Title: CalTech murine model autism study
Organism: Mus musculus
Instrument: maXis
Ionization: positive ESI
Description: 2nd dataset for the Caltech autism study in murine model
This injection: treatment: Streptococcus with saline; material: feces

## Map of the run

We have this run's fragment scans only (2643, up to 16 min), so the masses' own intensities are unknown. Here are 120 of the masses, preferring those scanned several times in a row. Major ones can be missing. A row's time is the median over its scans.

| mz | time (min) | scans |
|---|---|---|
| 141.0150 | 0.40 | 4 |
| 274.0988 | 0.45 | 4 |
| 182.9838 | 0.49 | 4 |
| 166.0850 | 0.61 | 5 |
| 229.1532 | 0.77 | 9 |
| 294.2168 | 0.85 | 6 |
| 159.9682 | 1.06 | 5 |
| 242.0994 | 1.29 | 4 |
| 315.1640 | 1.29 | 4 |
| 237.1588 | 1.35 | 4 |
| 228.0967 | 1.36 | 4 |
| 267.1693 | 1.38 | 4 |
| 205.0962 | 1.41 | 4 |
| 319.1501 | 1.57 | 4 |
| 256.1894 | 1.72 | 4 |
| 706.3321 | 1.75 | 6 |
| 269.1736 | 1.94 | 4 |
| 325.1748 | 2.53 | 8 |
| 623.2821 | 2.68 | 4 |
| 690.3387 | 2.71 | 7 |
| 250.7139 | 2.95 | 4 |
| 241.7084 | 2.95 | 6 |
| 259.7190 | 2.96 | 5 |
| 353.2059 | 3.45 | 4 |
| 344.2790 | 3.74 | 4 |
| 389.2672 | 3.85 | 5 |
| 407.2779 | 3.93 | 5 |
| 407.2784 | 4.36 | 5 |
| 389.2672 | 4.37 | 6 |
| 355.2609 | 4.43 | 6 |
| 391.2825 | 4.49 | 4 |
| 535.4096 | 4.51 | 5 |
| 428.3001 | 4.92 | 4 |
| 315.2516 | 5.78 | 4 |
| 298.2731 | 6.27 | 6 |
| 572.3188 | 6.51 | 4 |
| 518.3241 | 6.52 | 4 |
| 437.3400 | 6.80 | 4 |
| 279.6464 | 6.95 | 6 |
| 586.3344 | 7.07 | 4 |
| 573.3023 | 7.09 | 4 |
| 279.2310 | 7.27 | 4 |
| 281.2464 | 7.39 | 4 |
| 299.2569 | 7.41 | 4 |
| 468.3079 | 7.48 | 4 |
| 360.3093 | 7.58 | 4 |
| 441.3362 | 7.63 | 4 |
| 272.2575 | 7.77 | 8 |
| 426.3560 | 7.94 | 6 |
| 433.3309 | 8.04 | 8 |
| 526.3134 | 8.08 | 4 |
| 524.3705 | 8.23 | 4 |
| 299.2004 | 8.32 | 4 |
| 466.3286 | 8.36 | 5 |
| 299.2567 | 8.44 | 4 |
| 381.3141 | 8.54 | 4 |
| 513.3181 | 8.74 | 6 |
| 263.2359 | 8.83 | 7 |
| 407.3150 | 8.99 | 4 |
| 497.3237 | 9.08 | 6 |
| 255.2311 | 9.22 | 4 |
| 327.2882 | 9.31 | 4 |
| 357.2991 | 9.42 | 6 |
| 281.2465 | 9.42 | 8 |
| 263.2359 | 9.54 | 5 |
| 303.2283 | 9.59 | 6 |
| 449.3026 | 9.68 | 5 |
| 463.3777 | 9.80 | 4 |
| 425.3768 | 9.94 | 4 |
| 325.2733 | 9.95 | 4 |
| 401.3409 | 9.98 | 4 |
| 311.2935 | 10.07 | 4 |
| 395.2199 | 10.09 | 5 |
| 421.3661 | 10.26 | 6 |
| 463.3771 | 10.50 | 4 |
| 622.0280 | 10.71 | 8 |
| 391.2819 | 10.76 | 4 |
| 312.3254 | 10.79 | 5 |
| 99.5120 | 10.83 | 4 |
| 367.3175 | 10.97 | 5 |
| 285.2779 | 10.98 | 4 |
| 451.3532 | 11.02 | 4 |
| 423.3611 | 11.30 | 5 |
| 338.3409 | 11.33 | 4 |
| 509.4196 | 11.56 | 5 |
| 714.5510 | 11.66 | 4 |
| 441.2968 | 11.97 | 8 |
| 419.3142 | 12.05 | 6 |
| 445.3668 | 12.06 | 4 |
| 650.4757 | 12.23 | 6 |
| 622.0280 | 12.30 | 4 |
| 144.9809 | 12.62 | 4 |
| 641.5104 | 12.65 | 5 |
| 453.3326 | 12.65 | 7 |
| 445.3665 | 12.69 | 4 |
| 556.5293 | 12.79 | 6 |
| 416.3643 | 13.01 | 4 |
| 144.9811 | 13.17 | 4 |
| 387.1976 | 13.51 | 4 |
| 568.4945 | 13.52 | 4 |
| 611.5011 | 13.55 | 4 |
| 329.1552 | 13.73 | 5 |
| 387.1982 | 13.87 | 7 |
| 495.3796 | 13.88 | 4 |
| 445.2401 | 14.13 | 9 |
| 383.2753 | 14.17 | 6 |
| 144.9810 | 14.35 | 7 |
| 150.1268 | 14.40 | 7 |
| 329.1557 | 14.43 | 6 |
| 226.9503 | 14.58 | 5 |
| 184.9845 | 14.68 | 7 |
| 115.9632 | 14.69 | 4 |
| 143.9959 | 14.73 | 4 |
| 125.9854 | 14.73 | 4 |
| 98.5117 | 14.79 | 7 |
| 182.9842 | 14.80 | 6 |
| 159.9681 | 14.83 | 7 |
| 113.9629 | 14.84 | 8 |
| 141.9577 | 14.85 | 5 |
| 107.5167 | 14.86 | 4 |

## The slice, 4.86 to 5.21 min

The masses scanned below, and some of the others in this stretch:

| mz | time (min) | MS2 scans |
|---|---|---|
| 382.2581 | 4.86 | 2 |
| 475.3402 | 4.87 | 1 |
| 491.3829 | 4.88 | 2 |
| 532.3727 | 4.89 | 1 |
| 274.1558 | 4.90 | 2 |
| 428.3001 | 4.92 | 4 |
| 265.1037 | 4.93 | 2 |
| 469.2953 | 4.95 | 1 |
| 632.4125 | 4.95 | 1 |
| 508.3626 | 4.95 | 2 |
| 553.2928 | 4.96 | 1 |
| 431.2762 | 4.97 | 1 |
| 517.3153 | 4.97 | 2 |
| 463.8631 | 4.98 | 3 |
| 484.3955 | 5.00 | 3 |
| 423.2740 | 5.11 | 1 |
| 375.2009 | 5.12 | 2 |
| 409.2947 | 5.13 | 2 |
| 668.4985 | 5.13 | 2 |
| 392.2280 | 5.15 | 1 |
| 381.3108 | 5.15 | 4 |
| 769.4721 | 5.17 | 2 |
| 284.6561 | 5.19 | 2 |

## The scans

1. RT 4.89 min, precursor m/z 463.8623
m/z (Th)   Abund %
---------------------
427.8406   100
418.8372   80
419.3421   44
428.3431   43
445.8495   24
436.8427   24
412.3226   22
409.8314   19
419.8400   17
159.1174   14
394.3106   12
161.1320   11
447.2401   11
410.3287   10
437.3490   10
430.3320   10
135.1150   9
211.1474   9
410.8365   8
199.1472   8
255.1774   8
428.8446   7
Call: Mass differences fit H2O to 445.8495, 2 H2O to 427.8406, 3 H2O to 409.8314. By mass alone: 161.1320 C12H17+. Formula: undetermined. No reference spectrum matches.

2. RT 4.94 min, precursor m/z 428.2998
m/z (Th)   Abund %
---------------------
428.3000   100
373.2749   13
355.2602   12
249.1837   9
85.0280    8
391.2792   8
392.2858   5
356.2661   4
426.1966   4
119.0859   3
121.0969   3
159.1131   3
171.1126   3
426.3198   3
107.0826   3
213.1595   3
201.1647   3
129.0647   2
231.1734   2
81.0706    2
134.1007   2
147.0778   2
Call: By mass alone: 129.0647 C5H9N2O2+, 85.0280 C4H5O2+. Formula: undetermined. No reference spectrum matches.

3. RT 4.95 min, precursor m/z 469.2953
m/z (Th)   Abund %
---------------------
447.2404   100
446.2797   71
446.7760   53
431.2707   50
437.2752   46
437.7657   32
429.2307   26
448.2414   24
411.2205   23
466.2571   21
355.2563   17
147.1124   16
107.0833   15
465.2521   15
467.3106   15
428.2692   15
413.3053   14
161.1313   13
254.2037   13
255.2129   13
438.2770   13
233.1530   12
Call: By mass alone: 161.1313 C12H17+. Formula: undetermined. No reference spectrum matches.

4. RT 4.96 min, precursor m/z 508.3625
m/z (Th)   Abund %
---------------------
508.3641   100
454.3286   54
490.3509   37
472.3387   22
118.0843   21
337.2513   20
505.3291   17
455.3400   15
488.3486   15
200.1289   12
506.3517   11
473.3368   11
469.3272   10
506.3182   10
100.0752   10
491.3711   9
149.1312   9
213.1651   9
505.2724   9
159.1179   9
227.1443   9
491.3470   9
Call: Likely formula C29H49NO6 ([M+H]+, ion C29H50NO6+).

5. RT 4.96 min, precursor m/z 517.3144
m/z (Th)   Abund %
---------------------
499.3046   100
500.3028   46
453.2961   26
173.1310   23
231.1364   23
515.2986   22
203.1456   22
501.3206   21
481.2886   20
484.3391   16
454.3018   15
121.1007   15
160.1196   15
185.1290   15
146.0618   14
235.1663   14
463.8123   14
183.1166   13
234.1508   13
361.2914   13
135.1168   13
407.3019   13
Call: Mass differences fit H2O to 499.3046, CH2O2 + H2O to 453.2961. By mass alone: 173.1310 C13H17+, 135.1168 C10H15+, 121.1007 C9H13+. Formula: undetermined. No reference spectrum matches.

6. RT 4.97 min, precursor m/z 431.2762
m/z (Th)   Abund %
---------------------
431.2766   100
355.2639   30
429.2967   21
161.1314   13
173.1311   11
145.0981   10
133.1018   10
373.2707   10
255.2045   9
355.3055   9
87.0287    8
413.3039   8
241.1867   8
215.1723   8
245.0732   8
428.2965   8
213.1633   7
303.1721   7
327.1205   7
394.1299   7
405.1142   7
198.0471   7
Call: Ion formula probably C24H40NaO5+. A better scan would help confirm this.

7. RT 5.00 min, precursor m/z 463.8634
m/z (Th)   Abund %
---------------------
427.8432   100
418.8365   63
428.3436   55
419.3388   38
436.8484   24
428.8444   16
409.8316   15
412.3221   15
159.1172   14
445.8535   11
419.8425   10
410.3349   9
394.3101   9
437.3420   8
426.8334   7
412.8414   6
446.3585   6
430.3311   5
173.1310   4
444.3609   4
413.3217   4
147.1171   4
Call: Mass differences fit H2O to 445.8535, 2 H2O to 427.8432, 3 H2O to 409.8316. Formula: undetermined. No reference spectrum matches.

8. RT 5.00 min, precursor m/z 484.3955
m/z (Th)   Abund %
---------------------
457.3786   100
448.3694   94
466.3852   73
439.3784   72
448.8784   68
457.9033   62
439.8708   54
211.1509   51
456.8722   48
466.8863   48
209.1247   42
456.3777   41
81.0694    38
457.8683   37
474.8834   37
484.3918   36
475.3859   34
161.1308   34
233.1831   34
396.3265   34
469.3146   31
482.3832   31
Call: Mass differences fit H2O to 466.3852. By mass alone: 161.1308 C12H17+, 81.0694 C6H9+. Formula: undetermined. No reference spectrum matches.

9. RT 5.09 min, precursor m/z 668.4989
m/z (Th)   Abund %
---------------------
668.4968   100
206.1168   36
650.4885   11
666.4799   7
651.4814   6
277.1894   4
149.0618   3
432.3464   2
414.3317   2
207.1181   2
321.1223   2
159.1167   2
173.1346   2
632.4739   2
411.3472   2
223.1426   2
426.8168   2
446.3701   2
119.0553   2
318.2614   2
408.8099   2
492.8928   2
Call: Ion formula probably C40H66N3O5+.
Assigned peaks: 668.4968 precursor; 650.4885 C40H64N3O4+ (loss of H2O); 632.4739 C40H62N3O3+ (loss of 2 H2O); 446.3701 C27H48N3O2+; 432.3464 C27H46NO3+; 414.3317 C22H44N3O4+; 321.1223 C19H17N2O3+; 318.2614 C17H36NO4+; 277.1894 C16H25N2O2+; 223.1426 C12H19N2O2+; 206.1168 C12H16NO2+; 159.1167 C12H15+

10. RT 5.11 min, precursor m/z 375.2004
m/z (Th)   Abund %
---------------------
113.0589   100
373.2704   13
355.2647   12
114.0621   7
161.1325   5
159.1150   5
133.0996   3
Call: By mass alone: 161.1325 C12H17+. Tentative formulas, best first: C18H31O8+, score 0.22. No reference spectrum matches.

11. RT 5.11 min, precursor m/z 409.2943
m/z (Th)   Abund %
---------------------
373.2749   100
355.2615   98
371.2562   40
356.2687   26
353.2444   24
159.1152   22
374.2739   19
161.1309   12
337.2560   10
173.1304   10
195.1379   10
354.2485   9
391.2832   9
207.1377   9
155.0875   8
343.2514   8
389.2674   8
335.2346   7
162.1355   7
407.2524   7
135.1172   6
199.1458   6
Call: Composition C24H41O5+; not identified further.

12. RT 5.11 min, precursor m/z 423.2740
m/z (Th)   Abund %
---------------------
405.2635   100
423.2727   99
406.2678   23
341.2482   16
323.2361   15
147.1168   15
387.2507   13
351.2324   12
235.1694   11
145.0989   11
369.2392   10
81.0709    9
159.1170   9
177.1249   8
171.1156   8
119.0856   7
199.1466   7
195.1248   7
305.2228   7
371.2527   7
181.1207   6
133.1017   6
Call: Likely formula C24H38O6 ([M+H]+, ion C24H39O6+).
Assigned peaks: 423.2727 precursor; 405.2635 C24H37O5+ (loss of H2O); 387.2507 C24H35O4+ (loss of 2 H2O); 369.2392 C24H33O3+ (loss of 3 H2O); 323.2361 C23H31O+; 235.1694 C15H23O2+; 199.1466 C15H19+; 181.1207 C11H17O2+; 171.1156 C13H15+; 159.1170 C12H15+; 147.1168 C11H15+; 119.0856 C9H11+

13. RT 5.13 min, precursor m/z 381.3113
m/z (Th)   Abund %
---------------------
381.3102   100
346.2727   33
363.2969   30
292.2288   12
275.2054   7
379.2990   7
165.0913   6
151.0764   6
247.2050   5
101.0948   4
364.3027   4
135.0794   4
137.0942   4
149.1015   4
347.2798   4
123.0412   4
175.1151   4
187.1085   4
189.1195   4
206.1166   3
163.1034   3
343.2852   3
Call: Ion formula probably C22H41N2O3+. A better scan would help confirm this.
Assigned peaks: 381.3102 precursor; 363.2969 C22H39N2O2+ (loss of H2O); 347.2798 C22H37NO2+•; 346.2727 C22H36NO2+ (loss of H2O + NH3); 247.2050 C17H27O+; 206.1166 C12H16NO2+; 135.0794 C9H11O+; 101.0948 C6H13O+

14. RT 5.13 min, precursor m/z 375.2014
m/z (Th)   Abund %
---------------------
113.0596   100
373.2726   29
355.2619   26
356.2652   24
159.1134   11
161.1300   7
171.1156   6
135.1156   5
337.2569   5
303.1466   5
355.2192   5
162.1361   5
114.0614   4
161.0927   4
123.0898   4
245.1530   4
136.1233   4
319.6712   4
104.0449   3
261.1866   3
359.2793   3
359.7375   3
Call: By mass alone: 171.1156 C13H15+, 135.1156 C10H15+, 113.0596 C6H9O2+. Formula: undetermined. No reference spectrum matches.

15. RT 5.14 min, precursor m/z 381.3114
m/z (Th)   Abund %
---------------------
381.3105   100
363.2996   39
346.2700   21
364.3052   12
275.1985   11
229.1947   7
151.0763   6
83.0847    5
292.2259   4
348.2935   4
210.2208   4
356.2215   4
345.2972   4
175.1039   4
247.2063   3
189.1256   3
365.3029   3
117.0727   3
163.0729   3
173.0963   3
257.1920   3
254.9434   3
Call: Ion formula probably C22H41N2O3+. A better scan would help confirm this.

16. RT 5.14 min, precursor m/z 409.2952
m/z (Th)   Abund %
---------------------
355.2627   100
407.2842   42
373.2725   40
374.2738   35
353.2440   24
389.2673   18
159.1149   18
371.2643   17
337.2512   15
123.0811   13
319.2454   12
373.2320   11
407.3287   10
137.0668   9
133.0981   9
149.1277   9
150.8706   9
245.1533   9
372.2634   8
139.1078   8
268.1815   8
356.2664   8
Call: Composition C24H41O5+; not identified further.

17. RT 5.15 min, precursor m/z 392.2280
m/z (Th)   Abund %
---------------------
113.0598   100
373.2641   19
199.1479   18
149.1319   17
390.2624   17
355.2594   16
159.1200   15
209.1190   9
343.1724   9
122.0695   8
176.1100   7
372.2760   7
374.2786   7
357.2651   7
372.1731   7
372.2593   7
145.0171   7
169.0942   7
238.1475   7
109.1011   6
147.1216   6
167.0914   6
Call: By mass alone: 149.1319 C11H17+, 113.0598 C6H9O2+, 109.1011 C8H13+. Formula: undetermined. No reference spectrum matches.

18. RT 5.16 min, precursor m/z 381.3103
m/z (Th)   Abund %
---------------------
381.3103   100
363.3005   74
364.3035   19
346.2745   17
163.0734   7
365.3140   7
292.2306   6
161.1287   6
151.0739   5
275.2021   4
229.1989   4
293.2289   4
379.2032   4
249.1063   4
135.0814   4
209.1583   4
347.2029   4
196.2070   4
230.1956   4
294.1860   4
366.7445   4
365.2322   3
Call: Ion formula probably C22H41N2O3+.
Assigned peaks: 381.3103 precursor; 363.3005 C22H39N2O2+ (loss of H2O); 151.0739 C9H11O2+

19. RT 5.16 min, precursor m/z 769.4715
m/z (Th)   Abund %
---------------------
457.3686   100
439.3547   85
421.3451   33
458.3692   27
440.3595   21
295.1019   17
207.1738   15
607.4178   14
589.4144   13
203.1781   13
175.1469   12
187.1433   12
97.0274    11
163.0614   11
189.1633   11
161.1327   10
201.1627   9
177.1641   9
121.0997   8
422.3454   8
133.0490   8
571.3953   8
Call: Ion formula probably C41H69O13+.
Assigned peaks: 607.4178 C35H59O8+; 571.3953 C35H55O6+; 439.3547 C30H47O2+; 421.3451 C30H45O+; 295.1019 C11H19O9+; 207.1738 C14H23O+; 203.1781 C15H23+; 201.1627 C15H21+; 189.1633 C14H21+; 175.1469 C13H19+; 133.0490 C5H9O4+; 121.0997 C9H13+; 97.0274 C5H5O2+

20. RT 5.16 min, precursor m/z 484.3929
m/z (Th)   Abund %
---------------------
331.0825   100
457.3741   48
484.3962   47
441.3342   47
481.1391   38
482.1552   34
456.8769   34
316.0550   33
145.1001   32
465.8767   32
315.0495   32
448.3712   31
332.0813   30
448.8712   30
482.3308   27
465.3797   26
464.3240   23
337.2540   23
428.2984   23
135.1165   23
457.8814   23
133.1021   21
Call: Mass differences fit 2 H2O to 448.3712. By mass alone: 145.1001 C11H13+, 135.1165 C10H15+. Formula: undetermined. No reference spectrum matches.

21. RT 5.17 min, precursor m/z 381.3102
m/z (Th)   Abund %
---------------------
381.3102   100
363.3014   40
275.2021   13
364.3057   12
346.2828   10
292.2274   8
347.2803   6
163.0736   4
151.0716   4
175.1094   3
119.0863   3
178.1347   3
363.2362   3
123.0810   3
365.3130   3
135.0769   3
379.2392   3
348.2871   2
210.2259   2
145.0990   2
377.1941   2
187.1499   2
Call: Ion formula probably C22H41N2O3+. A better scan would help confirm this.

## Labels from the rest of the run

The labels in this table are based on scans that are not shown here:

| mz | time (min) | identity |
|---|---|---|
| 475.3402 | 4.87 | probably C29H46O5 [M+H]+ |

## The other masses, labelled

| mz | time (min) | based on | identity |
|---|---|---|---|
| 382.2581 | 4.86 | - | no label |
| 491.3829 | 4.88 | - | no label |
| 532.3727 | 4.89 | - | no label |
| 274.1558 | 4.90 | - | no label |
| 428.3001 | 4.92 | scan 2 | no label |
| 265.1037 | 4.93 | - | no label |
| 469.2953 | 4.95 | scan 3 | no label |
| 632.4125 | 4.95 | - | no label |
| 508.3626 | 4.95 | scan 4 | probably C29H49NO6 [M+H]+ |
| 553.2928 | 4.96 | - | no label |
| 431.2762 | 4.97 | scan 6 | tentatively C24H40NaO5+ |
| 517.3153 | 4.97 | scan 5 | no label |
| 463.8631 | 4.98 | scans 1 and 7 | no label |
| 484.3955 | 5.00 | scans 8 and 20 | no label |
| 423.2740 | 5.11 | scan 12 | probably C24H38O6 [M+H]+ |
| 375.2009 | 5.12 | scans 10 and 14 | no label |
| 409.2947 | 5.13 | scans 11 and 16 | probably C24H41O5+ |
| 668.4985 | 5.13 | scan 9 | tentatively C40H66N3O5+ |
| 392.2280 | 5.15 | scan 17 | no label |
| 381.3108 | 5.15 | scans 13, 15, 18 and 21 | tentatively C22H41N2O3+ |
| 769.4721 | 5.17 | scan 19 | tentatively C41H69O13+ |
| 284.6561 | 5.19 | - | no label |